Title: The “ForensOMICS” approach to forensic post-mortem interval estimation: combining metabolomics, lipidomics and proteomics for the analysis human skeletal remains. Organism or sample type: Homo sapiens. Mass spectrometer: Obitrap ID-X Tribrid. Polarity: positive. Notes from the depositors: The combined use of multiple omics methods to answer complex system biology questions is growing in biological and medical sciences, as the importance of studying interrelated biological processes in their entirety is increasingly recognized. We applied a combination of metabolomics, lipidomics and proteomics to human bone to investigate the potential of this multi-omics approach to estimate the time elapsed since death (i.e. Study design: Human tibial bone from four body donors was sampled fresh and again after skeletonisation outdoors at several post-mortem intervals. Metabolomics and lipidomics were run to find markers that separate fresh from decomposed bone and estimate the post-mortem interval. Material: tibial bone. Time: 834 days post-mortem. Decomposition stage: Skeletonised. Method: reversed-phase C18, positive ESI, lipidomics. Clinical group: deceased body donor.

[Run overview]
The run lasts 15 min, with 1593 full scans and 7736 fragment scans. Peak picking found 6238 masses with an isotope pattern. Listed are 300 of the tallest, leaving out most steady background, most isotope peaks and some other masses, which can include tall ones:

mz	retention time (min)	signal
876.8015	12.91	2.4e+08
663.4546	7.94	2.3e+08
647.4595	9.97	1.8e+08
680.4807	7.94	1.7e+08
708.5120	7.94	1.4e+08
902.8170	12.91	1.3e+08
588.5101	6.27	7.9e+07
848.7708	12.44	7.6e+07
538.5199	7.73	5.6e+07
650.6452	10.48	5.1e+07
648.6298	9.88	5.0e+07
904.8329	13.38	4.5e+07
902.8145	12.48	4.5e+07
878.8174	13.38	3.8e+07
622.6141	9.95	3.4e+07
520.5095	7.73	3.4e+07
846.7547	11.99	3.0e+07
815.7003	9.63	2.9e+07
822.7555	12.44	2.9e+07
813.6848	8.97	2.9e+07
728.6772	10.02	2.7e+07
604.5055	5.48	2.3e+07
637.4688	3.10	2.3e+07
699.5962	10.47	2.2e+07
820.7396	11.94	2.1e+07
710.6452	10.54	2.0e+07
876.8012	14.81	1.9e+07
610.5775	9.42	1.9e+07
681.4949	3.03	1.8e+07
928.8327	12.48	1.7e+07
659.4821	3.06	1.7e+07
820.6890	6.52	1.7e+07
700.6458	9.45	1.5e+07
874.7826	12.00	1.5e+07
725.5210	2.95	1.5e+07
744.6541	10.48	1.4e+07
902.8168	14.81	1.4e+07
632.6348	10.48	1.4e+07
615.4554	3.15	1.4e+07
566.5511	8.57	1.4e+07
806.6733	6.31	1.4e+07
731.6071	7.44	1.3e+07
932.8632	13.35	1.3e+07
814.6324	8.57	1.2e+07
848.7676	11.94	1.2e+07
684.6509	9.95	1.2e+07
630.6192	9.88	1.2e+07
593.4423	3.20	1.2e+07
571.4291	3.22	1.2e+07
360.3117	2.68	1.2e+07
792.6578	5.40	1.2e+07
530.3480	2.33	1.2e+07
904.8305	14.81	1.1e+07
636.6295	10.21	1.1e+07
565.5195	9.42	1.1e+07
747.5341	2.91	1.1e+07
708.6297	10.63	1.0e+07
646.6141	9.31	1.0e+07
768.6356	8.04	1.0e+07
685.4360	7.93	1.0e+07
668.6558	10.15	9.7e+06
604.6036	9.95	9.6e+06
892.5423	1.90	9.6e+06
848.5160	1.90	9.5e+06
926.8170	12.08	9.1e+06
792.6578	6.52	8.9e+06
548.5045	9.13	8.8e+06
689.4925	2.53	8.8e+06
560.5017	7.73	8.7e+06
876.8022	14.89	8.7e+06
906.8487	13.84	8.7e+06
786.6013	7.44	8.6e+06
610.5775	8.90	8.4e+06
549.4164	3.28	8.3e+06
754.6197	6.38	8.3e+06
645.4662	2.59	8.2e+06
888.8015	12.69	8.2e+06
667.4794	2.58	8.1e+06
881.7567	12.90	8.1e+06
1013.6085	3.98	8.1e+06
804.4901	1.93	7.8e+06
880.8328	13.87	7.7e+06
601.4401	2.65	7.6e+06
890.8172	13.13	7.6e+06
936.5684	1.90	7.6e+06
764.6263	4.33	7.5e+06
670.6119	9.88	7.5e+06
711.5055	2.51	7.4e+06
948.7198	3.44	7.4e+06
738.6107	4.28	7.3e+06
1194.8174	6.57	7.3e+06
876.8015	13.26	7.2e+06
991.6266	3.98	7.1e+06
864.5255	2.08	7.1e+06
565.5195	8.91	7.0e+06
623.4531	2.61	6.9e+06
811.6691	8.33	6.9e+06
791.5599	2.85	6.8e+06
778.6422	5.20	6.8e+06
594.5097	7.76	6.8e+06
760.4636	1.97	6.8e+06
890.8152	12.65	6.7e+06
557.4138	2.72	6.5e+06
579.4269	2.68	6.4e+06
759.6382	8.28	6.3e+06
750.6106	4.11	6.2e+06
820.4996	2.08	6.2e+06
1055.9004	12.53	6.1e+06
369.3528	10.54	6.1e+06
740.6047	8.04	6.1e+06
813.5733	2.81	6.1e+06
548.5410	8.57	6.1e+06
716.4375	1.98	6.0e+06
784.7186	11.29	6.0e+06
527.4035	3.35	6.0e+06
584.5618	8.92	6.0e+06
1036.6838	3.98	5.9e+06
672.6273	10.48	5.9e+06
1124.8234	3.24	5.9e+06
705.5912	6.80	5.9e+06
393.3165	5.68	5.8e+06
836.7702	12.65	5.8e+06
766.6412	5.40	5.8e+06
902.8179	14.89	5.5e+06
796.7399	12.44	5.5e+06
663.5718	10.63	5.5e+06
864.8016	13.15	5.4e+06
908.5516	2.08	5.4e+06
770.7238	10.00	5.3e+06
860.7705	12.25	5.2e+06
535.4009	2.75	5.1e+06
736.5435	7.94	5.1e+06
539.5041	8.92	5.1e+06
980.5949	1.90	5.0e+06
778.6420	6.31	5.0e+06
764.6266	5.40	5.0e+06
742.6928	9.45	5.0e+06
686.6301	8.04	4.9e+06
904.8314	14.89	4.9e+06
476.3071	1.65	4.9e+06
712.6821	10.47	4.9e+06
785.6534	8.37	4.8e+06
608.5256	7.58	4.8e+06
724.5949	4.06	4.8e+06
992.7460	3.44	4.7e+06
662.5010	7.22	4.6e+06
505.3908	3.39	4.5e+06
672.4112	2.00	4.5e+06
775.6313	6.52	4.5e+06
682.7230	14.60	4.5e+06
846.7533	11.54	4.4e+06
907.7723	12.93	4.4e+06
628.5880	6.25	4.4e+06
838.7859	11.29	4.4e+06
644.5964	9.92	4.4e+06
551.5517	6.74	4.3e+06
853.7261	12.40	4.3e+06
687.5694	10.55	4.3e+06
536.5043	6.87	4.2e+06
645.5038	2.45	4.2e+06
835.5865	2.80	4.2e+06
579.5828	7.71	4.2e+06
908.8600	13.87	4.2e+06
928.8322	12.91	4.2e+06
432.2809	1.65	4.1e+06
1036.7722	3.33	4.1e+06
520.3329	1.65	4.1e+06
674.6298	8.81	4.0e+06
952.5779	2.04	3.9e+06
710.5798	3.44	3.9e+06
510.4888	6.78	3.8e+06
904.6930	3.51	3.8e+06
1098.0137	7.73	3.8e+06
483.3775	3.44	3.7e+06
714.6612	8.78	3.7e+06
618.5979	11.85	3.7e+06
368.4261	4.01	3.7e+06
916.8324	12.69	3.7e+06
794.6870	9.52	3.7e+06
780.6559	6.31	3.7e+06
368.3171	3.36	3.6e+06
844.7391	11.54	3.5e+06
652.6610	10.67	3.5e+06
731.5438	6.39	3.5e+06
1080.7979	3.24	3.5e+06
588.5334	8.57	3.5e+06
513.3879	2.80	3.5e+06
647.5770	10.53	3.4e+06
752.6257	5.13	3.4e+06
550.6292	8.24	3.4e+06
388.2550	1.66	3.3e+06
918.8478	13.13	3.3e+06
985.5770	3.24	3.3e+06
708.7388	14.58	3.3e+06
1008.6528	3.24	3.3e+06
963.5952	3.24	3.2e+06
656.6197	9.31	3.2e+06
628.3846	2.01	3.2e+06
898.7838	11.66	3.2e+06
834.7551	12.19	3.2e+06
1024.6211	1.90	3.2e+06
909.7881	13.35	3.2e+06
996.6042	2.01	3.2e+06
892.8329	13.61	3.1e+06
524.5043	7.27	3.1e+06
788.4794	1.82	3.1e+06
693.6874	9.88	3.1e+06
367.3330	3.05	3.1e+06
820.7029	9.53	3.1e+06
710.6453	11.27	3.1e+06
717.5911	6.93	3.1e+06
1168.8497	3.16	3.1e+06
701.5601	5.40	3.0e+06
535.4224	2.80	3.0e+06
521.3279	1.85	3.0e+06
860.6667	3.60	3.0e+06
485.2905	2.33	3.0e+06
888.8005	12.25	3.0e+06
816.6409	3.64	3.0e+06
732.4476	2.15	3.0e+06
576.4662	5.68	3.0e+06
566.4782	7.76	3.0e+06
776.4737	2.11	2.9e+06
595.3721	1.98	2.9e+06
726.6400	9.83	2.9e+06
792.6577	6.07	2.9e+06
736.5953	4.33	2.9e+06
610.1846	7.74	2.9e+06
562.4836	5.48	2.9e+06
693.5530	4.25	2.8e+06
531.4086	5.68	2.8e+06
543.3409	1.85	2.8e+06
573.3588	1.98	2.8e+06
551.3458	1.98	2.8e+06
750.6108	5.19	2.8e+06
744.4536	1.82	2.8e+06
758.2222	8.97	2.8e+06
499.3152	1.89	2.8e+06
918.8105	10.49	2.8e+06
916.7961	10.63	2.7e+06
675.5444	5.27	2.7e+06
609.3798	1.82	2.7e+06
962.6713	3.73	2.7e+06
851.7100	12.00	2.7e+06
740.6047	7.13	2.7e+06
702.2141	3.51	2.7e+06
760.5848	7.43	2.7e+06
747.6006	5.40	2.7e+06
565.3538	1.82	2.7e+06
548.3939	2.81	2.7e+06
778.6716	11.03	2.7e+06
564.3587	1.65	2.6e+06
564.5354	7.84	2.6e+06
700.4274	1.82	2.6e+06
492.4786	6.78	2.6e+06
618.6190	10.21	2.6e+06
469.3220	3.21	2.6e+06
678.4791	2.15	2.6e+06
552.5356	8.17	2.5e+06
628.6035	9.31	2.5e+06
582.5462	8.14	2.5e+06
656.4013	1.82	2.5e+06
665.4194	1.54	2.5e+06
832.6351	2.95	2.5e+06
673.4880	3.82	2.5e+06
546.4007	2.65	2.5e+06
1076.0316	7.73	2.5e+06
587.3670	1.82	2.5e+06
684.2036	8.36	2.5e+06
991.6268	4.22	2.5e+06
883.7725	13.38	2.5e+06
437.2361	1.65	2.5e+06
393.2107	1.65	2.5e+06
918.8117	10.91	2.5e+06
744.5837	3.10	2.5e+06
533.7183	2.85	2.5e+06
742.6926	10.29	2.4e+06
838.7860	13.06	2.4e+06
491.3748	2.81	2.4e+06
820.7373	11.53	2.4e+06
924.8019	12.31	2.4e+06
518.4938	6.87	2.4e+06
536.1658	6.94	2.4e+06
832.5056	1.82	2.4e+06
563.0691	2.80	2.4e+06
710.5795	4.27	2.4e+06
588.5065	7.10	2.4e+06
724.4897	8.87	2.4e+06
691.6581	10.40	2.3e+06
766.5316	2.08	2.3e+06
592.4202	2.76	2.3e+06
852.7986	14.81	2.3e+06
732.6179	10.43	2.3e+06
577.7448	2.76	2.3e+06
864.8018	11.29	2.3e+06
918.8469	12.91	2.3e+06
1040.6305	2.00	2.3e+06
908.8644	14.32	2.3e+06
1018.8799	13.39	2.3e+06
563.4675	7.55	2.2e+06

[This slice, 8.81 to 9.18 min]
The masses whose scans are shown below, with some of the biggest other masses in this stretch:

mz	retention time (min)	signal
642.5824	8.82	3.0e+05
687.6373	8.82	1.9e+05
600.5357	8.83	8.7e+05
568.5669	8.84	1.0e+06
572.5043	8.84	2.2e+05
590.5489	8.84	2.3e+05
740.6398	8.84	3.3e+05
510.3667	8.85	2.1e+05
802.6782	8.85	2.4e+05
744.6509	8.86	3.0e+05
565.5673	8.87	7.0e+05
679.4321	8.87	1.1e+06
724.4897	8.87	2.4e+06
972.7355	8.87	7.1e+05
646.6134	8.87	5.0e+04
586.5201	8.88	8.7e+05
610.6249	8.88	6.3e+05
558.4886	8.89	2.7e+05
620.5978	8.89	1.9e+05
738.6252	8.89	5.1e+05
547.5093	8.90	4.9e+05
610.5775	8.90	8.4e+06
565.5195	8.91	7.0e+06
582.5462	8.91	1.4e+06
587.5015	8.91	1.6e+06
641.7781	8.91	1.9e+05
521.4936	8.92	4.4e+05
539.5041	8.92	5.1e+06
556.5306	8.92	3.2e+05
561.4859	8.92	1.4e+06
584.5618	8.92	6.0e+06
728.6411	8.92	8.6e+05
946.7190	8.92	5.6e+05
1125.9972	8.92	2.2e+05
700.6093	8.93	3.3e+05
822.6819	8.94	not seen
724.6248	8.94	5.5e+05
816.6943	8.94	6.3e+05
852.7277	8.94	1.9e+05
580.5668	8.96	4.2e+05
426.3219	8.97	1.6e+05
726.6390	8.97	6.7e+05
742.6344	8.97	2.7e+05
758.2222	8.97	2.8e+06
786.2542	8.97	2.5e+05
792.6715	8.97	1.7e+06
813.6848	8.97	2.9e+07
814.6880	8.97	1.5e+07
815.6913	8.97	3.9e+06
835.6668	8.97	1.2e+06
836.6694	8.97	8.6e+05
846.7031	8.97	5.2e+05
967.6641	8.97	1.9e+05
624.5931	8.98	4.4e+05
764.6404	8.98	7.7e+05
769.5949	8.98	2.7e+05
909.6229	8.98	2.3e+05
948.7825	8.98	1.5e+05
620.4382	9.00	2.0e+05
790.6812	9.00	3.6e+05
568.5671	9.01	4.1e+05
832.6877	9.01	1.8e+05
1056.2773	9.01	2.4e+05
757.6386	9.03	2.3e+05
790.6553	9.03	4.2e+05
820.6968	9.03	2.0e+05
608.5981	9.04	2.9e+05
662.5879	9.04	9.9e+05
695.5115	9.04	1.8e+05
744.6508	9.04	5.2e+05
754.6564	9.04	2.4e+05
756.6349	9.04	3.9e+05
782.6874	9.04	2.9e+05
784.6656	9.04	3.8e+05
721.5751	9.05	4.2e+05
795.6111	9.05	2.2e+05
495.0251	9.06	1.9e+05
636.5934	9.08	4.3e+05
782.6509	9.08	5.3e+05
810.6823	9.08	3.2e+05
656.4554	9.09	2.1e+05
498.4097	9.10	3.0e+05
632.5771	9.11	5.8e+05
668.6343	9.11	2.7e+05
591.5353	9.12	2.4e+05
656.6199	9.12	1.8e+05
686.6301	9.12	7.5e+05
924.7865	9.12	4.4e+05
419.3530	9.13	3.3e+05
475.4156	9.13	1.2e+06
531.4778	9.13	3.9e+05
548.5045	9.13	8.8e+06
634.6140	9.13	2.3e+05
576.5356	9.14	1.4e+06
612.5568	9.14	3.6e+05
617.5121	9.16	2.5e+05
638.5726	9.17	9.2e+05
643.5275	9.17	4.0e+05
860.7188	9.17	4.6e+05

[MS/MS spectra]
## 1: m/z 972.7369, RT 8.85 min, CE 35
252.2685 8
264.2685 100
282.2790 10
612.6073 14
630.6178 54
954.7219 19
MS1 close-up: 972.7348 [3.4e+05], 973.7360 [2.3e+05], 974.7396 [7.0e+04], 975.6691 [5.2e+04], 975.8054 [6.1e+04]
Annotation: C54H102NO13+; most likely C54H101NO13 as [M+H]+. No structure assigned. Estimated probability 0.97. Class: Sphingolipids.
Fragment ions: m/z 252.2685 C17H34N+ | m/z 264.2685 C18H34N+ | m/z 282.2790 C18H36NO+ | m/z 612.6073 C42H78NO+ | m/z 630.6178 C42H80NO2+ | m/z 954.7219 C54H100NO12+ (H2O lost)

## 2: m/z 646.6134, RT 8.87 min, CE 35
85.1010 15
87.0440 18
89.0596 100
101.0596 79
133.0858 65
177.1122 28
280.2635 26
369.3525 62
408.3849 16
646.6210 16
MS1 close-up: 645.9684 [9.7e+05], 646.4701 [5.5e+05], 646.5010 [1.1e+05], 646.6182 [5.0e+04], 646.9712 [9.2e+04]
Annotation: Probably Cer 42:3;O2, C42H79NO3, as [M+H]+. Estimated probability 0.77. The spectrum may be mixed.
Fragment ions: m/z 85.1010 C6H13+ | m/z 87.0440 C4H7O2+ | m/z 101.0596 C5H9O2+ | m/z 280.2635 C18H34NO+ | m/z 408.3849 C26H50NO2+

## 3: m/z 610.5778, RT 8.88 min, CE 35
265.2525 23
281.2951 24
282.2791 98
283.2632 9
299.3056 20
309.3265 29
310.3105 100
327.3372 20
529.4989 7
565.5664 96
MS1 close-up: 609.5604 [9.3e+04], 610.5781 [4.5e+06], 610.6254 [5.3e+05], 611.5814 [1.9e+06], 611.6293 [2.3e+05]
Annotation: Probably Cer 38:1;O3, C38H75NO4, as [M+H]+. Estimated probability 0.89.
Fragment ions: m/z 265.2525 C18H33O+ | m/z 282.2791 C18H36NO+ | m/z 283.2632 C18H35O2+ | m/z 310.3105 C20H40NO+ | m/z 529.4989 C36H65O2+

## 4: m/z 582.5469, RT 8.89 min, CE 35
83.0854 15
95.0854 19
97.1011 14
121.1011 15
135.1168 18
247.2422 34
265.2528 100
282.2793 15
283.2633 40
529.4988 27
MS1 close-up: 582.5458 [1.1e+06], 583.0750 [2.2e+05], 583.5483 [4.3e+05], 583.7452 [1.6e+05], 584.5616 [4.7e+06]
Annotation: [M+NH4]+ of C36H68O4; a weak lead is 7-[(Z)-icos-11-enoyl]oxyhexadecanoic acid, CCCCCCCCC=CCCCCCCCCCC(=O)OC(CCCCCCCCC)CCCCCC(=O)O or something close to it. Estimated probability 0.51. Class: Fatty Acyls.
Fragment ions: m/z 83.0854 C6H11+ | m/z 95.0854 C7H11+ | m/z 97.1011 C7H13+ | m/z 121.1011 C9H13+ | m/z 135.1168 C10H15+ | m/z 247.2422 C18H31+ | m/z 265.2528 C18H33O+ | m/z 282.2793 C18H36NO+ | m/z 283.2633 C18H35O2+ | m/z 529.4988 C36H65O2+ (2 H2O + NH3 lost)

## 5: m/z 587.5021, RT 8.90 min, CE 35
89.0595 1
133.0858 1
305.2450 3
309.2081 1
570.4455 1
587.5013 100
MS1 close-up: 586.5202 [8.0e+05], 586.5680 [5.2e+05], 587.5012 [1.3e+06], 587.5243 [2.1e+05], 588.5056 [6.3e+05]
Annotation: Comes out with scan 4, and together they fit one molecule, C36H68O4, as [M+NH4]+ there and [M+Na]+ here. So this ion is probably C36H68NaO4+.
Fragment ions: m/z 305.2450 C18H34NaO2+ | m/z 587.5013 C36H68NaO4+ precursor

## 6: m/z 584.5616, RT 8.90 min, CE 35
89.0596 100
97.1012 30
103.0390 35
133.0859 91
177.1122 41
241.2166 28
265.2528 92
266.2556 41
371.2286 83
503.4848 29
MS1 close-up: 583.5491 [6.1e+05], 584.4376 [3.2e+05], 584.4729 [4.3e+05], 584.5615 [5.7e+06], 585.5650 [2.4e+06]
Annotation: Best ion formula, uncertain: C36H74NO4+. A better scan would help confirm this. Estimated probability 0.72.
Fragment ions: m/z 97.1012 C7H13+ | m/z 103.0390 C4H7O3+ | m/z 241.2166 C15H29O2+ | m/z 265.2528 C18H33O+

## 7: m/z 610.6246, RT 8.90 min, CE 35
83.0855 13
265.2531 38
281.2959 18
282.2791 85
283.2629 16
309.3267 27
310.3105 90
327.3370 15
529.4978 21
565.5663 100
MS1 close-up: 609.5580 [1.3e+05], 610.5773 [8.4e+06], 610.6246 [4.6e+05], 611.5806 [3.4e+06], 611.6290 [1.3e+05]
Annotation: Neutral losses: C2H7N to 565.5663. Candidate ion formulas, none certain: C38H80N3O2+ 0.57. The first would be C38H79N3O2 as [M+H]+. If C38H80N3O2+: fragment formulas: 565.5663 C36H73N2O2+, 327.3370 C20H43N2O+, 310.3105 C20H40NO+, 309.3267 C20H41N2+, 283.2629 C18H35O2+, 282.2791 C18H36NO+, 281.2959 C18H37N2+, 265.2531 C18H33O+, 83.0855 C6H11+. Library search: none. The spectrum may be mixed.

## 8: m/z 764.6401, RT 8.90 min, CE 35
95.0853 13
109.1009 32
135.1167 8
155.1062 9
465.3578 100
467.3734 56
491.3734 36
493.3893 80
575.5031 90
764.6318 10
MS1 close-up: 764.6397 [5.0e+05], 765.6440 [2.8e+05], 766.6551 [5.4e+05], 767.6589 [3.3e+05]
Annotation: C46H86NO7+; most likely C46H82O7 as [M+NH4]+. No structure assigned. Estimated probability 0.96.
Fragment ions: m/z 95.0853 C7H11+ | m/z 109.1009 C8H13+ | m/z 135.1167 C10H15+ | m/z 155.1062 C9H15O2+ | m/z 465.3578 C28H49O5+ | m/z 467.3734 C28H51O5+ | m/z 491.3734 C30H51O5+ | m/z 493.3893 C30H53O5+ | m/z 575.5031 C37H67O4+ | m/z 764.6318 C46H86NO7+ precursor

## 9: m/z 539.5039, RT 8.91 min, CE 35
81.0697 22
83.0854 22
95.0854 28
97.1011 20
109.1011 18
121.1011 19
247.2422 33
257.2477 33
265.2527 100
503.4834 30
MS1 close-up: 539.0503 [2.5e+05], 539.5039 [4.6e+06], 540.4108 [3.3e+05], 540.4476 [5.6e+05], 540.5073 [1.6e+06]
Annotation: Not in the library, but it fragments like DG 34:1 offset by -56.0262 = -C3H4O. Ion C34H67O4+, neutral C34H66O4. The scaffold is a hypothesis.
Fragment ions: m/z 83.0854 C6H11+ | m/z 95.0854 C7H11+ | m/z 97.1011 C7H13+ | m/z 109.1011 C8H13+ | m/z 121.1011 C9H13+ | m/z 247.2422 C18H31+ | m/z 257.2477 C16H33O2+ | m/z 265.2527 C18H33O+

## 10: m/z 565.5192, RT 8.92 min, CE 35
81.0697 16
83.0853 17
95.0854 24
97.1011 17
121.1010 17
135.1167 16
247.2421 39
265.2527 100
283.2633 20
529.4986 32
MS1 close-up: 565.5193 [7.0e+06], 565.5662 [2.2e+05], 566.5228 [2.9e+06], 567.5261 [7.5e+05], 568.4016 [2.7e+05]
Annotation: Comes out with scan 4, and together they fit one molecule, C36H68O4, as [M+NH4]+ there and [M+H]+ here. The ion is then C36H69O4+.
Fragment ions: m/z 81.0697 C6H9+ | m/z 83.0853 C6H11+ | m/z 95.0854 C7H11+ | m/z 97.1011 C7H13+ | m/z 121.1010 C9H13+ | m/z 135.1167 C10H15+ | m/z 247.2421 C18H31+ | m/z 265.2527 C18H33O+ | m/z 283.2633 C18H35O2+ | m/z 529.4986 C36H65O2+ (2 H2O lost)

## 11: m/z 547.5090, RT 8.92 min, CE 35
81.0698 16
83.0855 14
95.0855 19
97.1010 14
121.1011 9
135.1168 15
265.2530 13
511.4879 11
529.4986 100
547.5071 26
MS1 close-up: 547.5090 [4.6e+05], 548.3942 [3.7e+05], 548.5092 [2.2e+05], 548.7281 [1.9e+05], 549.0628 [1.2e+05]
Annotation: Appears at about the same time as scan 4, and the two masses fit one molecule, C36H68O4, as [M+NH4]+ there and [M+H-H2O]+ here. That would make the ion C36H67O3+.
Fragment ions: m/z 81.0698 C6H9+ | m/z 83.0855 C6H11+ | m/z 95.0855 C7H11+ | m/z 97.1010 C7H13+ | m/z 121.1011 C9H13+ | m/z 135.1168 C10H15+ | m/z 265.2530 C18H33O+ | m/z 511.4879 C36H63O+ (2 H2O lost) | m/z 529.4986 C36H65O2+ (H2O lost) | m/z 547.5071 C36H67O3+ precursor

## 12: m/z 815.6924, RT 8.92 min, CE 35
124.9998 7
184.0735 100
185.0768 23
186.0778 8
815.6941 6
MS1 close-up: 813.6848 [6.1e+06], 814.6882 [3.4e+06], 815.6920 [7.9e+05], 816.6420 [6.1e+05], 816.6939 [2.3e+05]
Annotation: Probably SM 42:2;O2, C47H93N2O6P, as [M+H]+. The selected precursor is its M+2 isotope peak. Estimated probability 0.85.

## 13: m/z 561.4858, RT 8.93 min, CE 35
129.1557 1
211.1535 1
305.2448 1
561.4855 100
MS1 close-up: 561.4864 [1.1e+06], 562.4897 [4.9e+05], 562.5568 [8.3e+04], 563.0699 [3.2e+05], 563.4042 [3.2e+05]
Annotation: Appears at about the same time as scan 9, and the two masses fit one molecule, C34H66O4, as [M+H]+ there and [M+Na]+ here. So this ion is probably C34H66NaO4+.
Fragment ions: m/z 305.2448 C18H34NaO2+ | m/z 561.4855 C34H66NaO4+ precursor

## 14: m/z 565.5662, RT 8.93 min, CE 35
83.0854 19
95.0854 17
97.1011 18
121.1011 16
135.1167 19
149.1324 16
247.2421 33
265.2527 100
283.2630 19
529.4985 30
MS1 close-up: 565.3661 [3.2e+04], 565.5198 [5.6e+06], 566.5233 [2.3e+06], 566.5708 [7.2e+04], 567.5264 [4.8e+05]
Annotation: C36H73N2O2+; most likely C36H72N2O2 as [M+H]+. No structure assigned. A better scan would help confirm this. Estimated probability 0.75. The spectrum may be mixed.
Fragment ions: m/z 83.0854 C6H11+ | m/z 95.0854 C7H11+ | m/z 97.1011 C7H13+ | m/z 121.1011 C9H13+ | m/z 135.1167 C10H15+ | m/z 149.1324 C11H17+ | m/z 247.2421 C18H31+ | m/z 265.2527 C18H33O+ | m/z 283.2630 C18H35O2+

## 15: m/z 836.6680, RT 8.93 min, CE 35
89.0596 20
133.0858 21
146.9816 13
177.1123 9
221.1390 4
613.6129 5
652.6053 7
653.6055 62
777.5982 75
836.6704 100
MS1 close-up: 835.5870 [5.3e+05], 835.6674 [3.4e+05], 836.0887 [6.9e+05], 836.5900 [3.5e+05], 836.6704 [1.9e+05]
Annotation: Probably SM 42:2;O2, C47H93N2O6P, as [M+Na]+. The selected precursor is its M+1 isotope peak. Estimated probability 0.74. The spectrum may be mixed.

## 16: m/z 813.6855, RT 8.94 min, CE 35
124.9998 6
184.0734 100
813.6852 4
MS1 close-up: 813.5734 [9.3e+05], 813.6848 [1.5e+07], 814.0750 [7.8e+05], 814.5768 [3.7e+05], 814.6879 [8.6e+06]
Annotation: C47H94N2O6P+; most likely C47H93N2O6P as [M+H]+. No structure assigned. Estimated probability 0.96. Class: Sphingolipids.
Fragment ions: m/z 124.9998 C2H6O4P+ | m/z 184.0734 C5H15NO4P+ | m/z 813.6852 C47H94N2O6P+ precursor

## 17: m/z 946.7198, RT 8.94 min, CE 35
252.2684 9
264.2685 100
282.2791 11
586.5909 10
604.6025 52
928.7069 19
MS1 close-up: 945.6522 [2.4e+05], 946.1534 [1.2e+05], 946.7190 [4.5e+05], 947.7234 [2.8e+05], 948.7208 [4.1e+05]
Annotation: C52H100NO13+; most likely C52H99NO13 as [M+H]+. No structure assigned. Estimated probability 1.00. Class: Sphingolipids.
Fragment ions: m/z 252.2684 C17H34N+ | m/z 264.2685 C18H34N+ | m/z 282.2791 C18H36NO+ | m/z 586.5909 C40H76NO+ | m/z 604.6025 C40H78NO2+ | m/z 928.7069 C52H98NO12+ (H2O lost)

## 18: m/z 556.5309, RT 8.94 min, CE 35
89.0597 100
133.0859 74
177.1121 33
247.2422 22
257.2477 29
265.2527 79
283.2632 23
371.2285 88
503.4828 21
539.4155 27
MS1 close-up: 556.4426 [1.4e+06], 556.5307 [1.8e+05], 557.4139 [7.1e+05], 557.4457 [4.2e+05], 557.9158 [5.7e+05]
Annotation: C34H70NO4+; most likely C34H66O4 as [M+NH4]+. No structure assigned. Estimated probability 0.99. The spectrum may be mixed.
Candidates for C34H66O4 [M+NH4]+, with the chance of each: Hexadecanoyl-5-hydroxyoctadecanoate ester, CCCCCCCCCCCCCCCC(=O)OC(CCCCCCCCCCCCC)CCCC(=O)O 8% | FAHFA 34:0, CCCCCCCCCCCCCCCC(=O)OC(CCCCCCCCC)CCCCCCCC(=O)O 5% | 18-hexadecanoyloxyoctadecanoic acid, CCCCCCCCCCCCCCCC(=O)OCCCCCCCCCCCCCCCCCC(=O)O 3% | Hexadecanoyl-7-hydroxyoctadecanoate ester, CCCCCCCCCCCCCCCC(=O)OC(CCCCCCCCCCC)CCCCCC(=O)O 3% | none of these 81%
Fragment ions: m/z 247.2422 C18H31+ | m/z 257.2477 C16H33O2+ | m/z 265.2527 C18H33O+ | m/z 283.2632 C18H35O2+ | m/z 503.4828 C34H63O2+ (2 H2O + NH3 lost)

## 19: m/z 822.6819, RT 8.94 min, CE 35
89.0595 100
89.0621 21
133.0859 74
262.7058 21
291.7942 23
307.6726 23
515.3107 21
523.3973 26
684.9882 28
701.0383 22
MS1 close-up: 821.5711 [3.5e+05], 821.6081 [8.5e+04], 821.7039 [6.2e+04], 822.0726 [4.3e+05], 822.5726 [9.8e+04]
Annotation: Fragments with one fitting formula: 89.0595 C4H9O2+. Often a marker: 89.0595 (polyethylene glycol unit); isomers are possible. No formula scored well. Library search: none.

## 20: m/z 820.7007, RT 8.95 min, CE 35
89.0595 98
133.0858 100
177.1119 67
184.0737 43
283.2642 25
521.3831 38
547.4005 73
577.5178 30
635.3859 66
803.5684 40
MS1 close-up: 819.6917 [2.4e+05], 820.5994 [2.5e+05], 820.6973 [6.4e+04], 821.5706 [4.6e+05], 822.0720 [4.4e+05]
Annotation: Fragments with one fitting formula: 89.0595 C4H9O2+. Often a marker: 89.0595 (polyethylene glycol unit); isomers are possible. No formula scored well. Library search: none. The spectrum may be mixed.

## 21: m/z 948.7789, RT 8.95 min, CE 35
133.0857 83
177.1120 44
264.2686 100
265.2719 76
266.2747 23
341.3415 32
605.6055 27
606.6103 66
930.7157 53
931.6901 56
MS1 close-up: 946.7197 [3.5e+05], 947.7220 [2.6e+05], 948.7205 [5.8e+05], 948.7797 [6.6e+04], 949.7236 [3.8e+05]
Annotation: No formula scored well. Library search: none. The spectrum may be mixed.

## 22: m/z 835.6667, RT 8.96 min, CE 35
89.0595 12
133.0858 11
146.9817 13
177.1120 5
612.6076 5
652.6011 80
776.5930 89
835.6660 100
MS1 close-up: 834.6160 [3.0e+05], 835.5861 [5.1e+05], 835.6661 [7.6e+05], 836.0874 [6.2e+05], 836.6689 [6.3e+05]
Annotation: Elutes with scan 16, and the two masses fit one molecule, C47H93N2O6P, as [M+H]+ there and [M+Na]+ here. Lipid SM 42:2;O2 (C47H93N2O6P, [M+Na]+); chains and positions are not fixed. Estimated probability 0.92.
Fragment ions: m/z 146.9817 C2H5NaO4P+ | m/z 612.6076 C42H78NO+ | m/z 776.5930 C44H84NNaO6P+ (C3H9N lost) | m/z 835.6660 C47H93N2NaO6P+ precursor

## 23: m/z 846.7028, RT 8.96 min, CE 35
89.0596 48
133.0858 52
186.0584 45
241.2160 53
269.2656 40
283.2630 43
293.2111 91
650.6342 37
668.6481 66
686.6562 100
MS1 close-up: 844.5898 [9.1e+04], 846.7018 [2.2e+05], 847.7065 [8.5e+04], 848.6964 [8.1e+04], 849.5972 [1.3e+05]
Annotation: C48H96NO10+; most likely C48H95NO10 as [M+H]+. No structure assigned. A better scan would help confirm this. Estimated probability 0.92.
Fragment ions: m/z 241.2160 C15H29O2+ | m/z 283.2630 C18H35O2+ | m/z 293.2111 C18H29O3+ | m/z 650.6342 C46H82O+• | m/z 668.6481 C46H84O2+• | m/z 686.6562 C46H86O3+•

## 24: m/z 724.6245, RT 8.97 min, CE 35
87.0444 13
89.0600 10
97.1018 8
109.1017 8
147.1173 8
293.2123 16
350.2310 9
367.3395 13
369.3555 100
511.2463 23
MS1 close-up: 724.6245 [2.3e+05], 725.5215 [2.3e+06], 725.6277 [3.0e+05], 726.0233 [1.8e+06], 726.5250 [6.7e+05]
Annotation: Fragments with one fitting formula: 147.1173 C11H15+, 109.1017 C8H13+, 89.0600 C4H9O2+, 87.0444 C4H7O2+. No formula scored well. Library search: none.

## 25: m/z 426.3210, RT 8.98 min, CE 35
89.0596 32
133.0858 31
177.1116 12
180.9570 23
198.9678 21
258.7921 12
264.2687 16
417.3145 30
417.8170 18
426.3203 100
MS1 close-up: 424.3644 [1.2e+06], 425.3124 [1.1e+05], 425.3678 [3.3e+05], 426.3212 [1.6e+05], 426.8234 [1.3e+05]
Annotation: Best ion formula, uncertain: C24H44NO5+. A better scan would help confirm this.

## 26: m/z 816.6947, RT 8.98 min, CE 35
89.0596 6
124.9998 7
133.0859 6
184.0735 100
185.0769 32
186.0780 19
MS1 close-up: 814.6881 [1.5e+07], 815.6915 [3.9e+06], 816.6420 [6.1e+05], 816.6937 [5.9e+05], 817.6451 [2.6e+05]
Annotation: Best ion formula, uncertain: C46H95N3O6P+. This ion alone may not settle the call. Estimated probability 0.69. The spectrum may be mixed.
Fragment ions: m/z 124.9998 C2H6O4P+ | m/z 184.0735 C5H15NO4P+

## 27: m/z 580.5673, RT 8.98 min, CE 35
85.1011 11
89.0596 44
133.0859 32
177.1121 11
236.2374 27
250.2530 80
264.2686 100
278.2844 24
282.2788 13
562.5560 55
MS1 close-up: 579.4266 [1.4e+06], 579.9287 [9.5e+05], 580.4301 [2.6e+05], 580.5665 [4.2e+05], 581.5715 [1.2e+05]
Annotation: C37H74NO3+; most likely C37H73NO3 as [M+H]+. No structure assigned. Estimated probability 0.99. Class: Sphingolipids.
Fragment ions: m/z 85.1011 C6H13+ | m/z 236.2374 C16H30N+ | m/z 250.2530 C17H32N+ | m/z 264.2686 C18H34N+ | m/z 278.2844 C19H36N+ | m/z 282.2788 C18H36NO+ | m/z 562.5560 C37H72NO2+ (H2O lost)

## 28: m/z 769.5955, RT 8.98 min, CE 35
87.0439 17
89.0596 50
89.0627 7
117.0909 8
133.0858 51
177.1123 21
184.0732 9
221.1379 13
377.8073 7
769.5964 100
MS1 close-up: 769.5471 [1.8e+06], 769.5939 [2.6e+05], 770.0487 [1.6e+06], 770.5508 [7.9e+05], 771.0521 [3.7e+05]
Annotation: Comes out with scan 8, and together they fit one molecule, C46H82O7, as [M+NH4]+ there and [M+Na]+ here. The ion is then C46H82NaO7+.
Fragment ions: m/z 87.0439 C4H7O2+ | m/z 117.0909 C6H13O2+ | m/z 769.5964 C46H82NaO7+ precursor

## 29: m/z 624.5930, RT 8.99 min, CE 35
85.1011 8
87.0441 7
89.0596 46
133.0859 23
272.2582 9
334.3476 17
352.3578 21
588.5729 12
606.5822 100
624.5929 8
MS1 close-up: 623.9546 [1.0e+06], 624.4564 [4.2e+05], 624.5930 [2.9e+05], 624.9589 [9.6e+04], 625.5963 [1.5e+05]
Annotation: A weak lead: Cer 39:1;O3, C39H77NO4, [M+H]+. Estimated probability 0.52. The spectrum may be mixed.
Fragment ions: m/z 85.1011 C6H13+ | m/z 87.0441 C4H7O2+ | m/z 272.2582 C16H34NO2+ | m/z 334.3476 C23H44N+ | m/z 352.3578 C23H46NO+ | m/z 588.5729 C39H74NO2+ (2 H2O lost) | m/z 606.5822 C39H76NO3+ (H2O lost) | m/z 624.5929 C39H78NO4+ precursor

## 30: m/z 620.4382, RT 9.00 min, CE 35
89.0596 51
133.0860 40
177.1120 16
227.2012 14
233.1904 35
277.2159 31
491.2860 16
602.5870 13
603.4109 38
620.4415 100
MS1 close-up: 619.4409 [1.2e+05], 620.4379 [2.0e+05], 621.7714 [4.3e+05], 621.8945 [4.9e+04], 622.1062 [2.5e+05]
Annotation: Neutral losses: NH3 to 603.4109. Fragments with one fitting formula: 89.0596 C4H9O2+. Often a marker: 89.0596 (polyethylene glycol unit); isomers are possible. No formula scored well. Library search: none. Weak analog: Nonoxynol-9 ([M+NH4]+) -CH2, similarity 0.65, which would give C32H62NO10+.

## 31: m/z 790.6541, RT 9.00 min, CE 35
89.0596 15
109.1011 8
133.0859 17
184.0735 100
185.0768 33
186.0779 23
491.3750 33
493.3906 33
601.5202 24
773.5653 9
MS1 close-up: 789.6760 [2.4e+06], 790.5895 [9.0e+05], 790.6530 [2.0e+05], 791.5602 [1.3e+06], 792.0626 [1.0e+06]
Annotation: Fragments with one fitting formula: 109.1011 C8H13+, 89.0596 C4H9O2+. No formula scored well. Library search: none. The spectrum may be mixed.

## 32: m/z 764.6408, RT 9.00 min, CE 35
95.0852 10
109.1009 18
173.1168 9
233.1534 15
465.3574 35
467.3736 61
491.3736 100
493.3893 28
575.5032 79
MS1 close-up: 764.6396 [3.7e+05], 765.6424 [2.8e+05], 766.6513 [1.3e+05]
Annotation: C46H86NO7+; most likely C46H82O7 as [M+NH4]+. No structure assigned. Estimated probability 0.93.
Fragment ions: m/z 95.0852 C7H11+ | m/z 109.1009 C8H13+ | m/z 173.1168 C9H17O3+ | m/z 233.1534 C15H21O2+ | m/z 465.3574 C28H49O5+ | m/z 467.3736 C28H51O5+ | m/z 491.3736 C30H51O5+ | m/z 493.3893 C30H53O5+ | m/z 575.5032 C37H67O4+

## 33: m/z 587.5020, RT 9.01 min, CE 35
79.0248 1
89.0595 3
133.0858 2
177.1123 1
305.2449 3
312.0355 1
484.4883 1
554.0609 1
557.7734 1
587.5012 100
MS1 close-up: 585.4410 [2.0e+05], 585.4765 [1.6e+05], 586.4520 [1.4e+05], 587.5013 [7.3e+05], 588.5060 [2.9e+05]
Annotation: Comes out with scan 4, and the two masses fit one molecule, C36H68O4, as [M+NH4]+ there and [M+Na]+ here. So this ion is probably C36H68NaO4+.

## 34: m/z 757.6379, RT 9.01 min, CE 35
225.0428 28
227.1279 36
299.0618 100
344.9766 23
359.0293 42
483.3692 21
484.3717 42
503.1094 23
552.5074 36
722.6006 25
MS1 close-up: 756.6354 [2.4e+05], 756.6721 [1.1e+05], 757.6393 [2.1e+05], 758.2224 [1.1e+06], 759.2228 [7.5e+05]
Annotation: No formula scored well. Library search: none. The spectrum may be mixed.

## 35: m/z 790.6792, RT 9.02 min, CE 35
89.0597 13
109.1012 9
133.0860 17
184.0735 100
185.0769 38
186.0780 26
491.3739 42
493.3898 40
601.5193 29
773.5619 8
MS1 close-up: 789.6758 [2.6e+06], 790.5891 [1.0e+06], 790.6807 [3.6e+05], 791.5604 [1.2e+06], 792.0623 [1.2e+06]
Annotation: Fragments with one fitting formula: 109.1012 C8H13+, 89.0597 C4H9O2+. No formula scored well. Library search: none. The spectrum may be mixed.

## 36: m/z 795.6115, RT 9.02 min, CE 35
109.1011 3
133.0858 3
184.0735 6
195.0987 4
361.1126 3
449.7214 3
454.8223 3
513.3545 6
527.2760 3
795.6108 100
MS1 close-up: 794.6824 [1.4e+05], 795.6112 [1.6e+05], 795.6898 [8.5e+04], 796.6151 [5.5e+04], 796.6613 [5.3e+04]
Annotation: Fragments with one fitting formula: 109.1011 C8H13+. No formula scored well. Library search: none.

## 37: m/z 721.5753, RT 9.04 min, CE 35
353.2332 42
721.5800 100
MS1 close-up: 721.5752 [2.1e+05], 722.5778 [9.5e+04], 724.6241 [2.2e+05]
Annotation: Candidate ion formulas, none certain: C47H77O5+ 0.09. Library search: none.

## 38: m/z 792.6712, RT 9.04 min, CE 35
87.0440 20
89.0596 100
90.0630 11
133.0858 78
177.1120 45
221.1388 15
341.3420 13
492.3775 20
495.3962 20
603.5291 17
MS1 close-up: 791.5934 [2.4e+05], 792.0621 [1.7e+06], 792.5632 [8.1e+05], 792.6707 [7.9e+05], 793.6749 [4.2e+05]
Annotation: Best ion formula, uncertain: C48H90NO7+. This ion alone may not settle the call. Estimated probability 0.64. The spectrum may be mixed.
Fragment ions: m/z 87.0440 C4H7O2+ | m/z 341.3420 C22H45O2+

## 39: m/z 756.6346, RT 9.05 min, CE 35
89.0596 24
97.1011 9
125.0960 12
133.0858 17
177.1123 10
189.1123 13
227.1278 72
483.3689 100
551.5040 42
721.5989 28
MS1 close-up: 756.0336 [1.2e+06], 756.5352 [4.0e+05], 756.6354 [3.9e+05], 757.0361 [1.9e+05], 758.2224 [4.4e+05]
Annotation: Best ion formula, uncertain: C44H86NO8+. The spectrum may be mixed.
Fragment ions: m/z 97.1011 C7H13+ | m/z 125.0960 C8H13O+ | m/z 189.1123 C9H17O4+ | m/z 227.1278 C12H19O4+ | m/z 483.3689 C28H51O6+ | m/z 551.5040 C35H67O4+ | m/z 721.5989 C44H81O7+ (H2O + NH3 lost)

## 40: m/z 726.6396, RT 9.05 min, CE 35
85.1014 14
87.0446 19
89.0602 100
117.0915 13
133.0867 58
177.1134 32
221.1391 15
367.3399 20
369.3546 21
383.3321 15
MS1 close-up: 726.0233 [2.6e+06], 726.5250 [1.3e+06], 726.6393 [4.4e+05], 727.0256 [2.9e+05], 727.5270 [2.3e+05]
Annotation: Fragments with one fitting formula: 117.0915 C6H13O2+, 89.0602 C4H9O2+, 85.1014 C6H13+. Often a marker: 89.0602 (polyethylene glycol unit); isomers are possible. No formula scored well. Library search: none. The spectrum may be mixed.

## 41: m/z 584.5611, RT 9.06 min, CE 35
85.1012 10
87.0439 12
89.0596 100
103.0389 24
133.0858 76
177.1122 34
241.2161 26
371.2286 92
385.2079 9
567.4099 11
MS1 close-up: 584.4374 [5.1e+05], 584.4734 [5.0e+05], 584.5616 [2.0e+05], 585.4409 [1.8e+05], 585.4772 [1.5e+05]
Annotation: Best ion formula, uncertain: C36H74NO4+. A better scan would help confirm this. Estimated probability 0.71. The spectrum may be mixed.
Fragment ions: m/z 85.1012 C6H13+ | m/z 87.0439 C4H7O2+ | m/z 103.0389 C4H7O3+ | m/z 241.2161 C15H29O2+

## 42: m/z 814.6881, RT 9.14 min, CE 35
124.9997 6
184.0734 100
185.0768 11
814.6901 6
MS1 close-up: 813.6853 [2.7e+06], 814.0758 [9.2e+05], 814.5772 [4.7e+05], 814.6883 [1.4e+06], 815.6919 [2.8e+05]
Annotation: Probably SM 42:2;O2, C47H93N2O6P, as [M+H]+. The selected precursor is its M+1 isotope peak. Estimated probability 0.84. The spectrum may be mixed.

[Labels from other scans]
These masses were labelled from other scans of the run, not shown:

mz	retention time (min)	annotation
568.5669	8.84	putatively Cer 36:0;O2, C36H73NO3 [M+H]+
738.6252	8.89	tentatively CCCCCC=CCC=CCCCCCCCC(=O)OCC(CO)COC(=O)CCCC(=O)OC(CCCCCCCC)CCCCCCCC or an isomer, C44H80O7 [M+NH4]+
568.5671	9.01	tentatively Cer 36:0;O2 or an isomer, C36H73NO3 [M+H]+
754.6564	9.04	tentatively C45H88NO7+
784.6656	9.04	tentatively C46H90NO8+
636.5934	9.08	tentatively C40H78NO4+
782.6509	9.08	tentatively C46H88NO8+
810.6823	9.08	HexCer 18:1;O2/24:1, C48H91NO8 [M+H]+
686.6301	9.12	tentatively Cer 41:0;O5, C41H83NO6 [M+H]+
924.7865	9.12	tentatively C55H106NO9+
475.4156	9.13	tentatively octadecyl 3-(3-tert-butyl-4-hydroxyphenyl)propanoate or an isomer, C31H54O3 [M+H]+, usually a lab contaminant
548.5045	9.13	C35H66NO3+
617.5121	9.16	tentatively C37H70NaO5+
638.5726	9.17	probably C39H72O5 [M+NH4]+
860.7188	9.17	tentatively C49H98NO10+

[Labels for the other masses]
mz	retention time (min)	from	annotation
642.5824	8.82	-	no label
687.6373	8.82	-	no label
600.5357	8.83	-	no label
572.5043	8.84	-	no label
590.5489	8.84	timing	probably [M+Na]+ of the molecule that gives 568.5669 (putatively Cer 36:0;O2)
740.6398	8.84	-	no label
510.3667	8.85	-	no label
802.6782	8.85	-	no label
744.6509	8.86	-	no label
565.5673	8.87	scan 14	probably C36H72N2O2 [M+H]+ (the spectrum may be mixed)
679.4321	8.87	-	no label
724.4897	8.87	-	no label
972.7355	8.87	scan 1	probably C54H101NO13 [M+H]+
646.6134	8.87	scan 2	likely Cer 42:3;O2, C42H79NO3 [M+H]+ (the spectrum may be mixed)
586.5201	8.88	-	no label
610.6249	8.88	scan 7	no label
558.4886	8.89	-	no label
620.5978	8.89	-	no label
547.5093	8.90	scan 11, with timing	probably [M+H-H2O]+ of the molecule that gives 582.5462 (tentatively 7-[(Z)-icos-11-enoyl]oxyhexadecanoic acid or an isomer)
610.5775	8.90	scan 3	likely Cer 38:1;O3, C38H75NO4 [M+H]+
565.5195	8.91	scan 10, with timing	probably [M+H]+ of the molecule that gives 582.5462 (tentatively 7-[(Z)-icos-11-enoyl]oxyhexadecanoic acid or an isomer)
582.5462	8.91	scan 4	tentatively 7-[(Z)-icos-11-enoyl]oxyhexadecanoic acid or an isomer, C36H68O4 [M+NH4]+
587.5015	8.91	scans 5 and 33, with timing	probably [M+Na]+ of the molecule that gives 582.5462 (tentatively 7-[(Z)-icos-11-enoyl]oxyhexadecanoic acid or an isomer)
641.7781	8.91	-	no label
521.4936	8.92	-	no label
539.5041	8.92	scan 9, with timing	probably [M+H]+ of the molecule that gives 561.4859 (C34H66O4)
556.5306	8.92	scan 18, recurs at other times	probably C34H66O4 [M+NH4]+ (the spectrum may be mixed) (perhaps background, or a peak's tail)
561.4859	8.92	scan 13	probably C34H66O4 [M+Na]+
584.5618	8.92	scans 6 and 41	tentatively C36H74NO4+
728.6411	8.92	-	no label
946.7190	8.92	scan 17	probably C52H99NO13 [M+H]+
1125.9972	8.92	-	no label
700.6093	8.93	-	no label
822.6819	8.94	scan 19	no label
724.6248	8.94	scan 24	no label
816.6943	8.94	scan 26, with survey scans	probably an isotope peak of 813.6848, and not the ion that its scan alone suggests
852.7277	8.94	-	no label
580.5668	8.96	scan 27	probably C37H73NO3 [M+H]+
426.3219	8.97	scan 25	tentatively C24H44NO5+
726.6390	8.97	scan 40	no label
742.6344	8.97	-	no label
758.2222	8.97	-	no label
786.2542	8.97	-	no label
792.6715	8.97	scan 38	tentatively C48H90NO7+ (the spectrum may be mixed)
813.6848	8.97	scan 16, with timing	probably [M+H]+ of the molecule that gives 835.6668 (SM 42:2;O2)
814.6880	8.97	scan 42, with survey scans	probably an isotope peak of 813.6848
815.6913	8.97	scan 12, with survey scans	probably an isotope peak of 813.6848
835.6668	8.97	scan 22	SM 42:2;O2, C47H93N2O6P [M+Na]+
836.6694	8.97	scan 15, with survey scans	probably an isotope peak of 835.6668
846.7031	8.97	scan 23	probably C48H95NO10 [M+H]+
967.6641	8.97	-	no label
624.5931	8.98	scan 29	tentatively Cer 39:1;O3, C39H77NO4 [M+H]+ (the spectrum may be mixed)
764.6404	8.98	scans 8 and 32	probably C46H82O7 [M+NH4]+
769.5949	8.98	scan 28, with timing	probably [M+Na]+ of the molecule that gives 764.6404 (C46H82O7)
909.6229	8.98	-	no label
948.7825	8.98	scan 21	no label
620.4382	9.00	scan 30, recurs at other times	no label (perhaps background, or a peak's tail)
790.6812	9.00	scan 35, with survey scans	probably an isotope peak of 787.6694
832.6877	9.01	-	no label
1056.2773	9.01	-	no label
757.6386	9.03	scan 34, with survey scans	probably an isotope peak of 756.6349
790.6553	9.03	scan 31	no label
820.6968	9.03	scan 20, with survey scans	probably an isotope peak of 818.6871
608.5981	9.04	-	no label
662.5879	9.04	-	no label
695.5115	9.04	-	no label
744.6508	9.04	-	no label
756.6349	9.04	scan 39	tentatively C44H86NO8+ (the spectrum may be mixed)
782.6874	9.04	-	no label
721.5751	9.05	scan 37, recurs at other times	no label (perhaps background, or a peak's tail)
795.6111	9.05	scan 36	no label
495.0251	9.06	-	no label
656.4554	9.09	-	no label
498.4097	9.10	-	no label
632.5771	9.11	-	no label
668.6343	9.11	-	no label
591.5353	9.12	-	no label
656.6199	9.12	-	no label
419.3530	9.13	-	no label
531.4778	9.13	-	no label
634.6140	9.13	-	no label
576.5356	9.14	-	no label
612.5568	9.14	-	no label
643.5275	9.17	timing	probably [M+Na]+ of the molecule that gives 638.5726 (C39H72O5)

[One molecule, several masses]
- At 8.84 min, 2 masses probably come from one molecule, putatively Cer 36:0;O2 (C36H73NO3): 568.5669 [M+H]+ and 590.5489 [M+Na]+.
- At 8.91 min, 4 masses probably come from one molecule, tentatively 7-[(Z)-icos-11-enoyl]oxyhexadecanoic acid or an isomer (C36H68O4): 582.5462 [M+NH4]+, 565.5195 [M+H]+, 587.5015 [M+Na]+ and 547.5093 [M+H-H2O]+.
- At 8.92 min, 2 masses probably come from one molecule, C34H66O4: 561.4859 [M+Na]+ and 539.5041 [M+H]+.
- At 8.97 min, 2 masses probably come from one molecule, SM 42:2;O2 (C47H93N2O6P): 835.6668 [M+Na]+ and 813.6848 [M+H]+.
- At 8.98 min, 2 masses probably come from one molecule, C46H82O7: 764.6404 [M+NH4]+ and 769.5949 [M+Na]+.
- At 9.17 min, 2 masses probably come from one molecule, C39H72O5: 638.5726 [M+NH4]+ and 643.5275 [M+Na]+.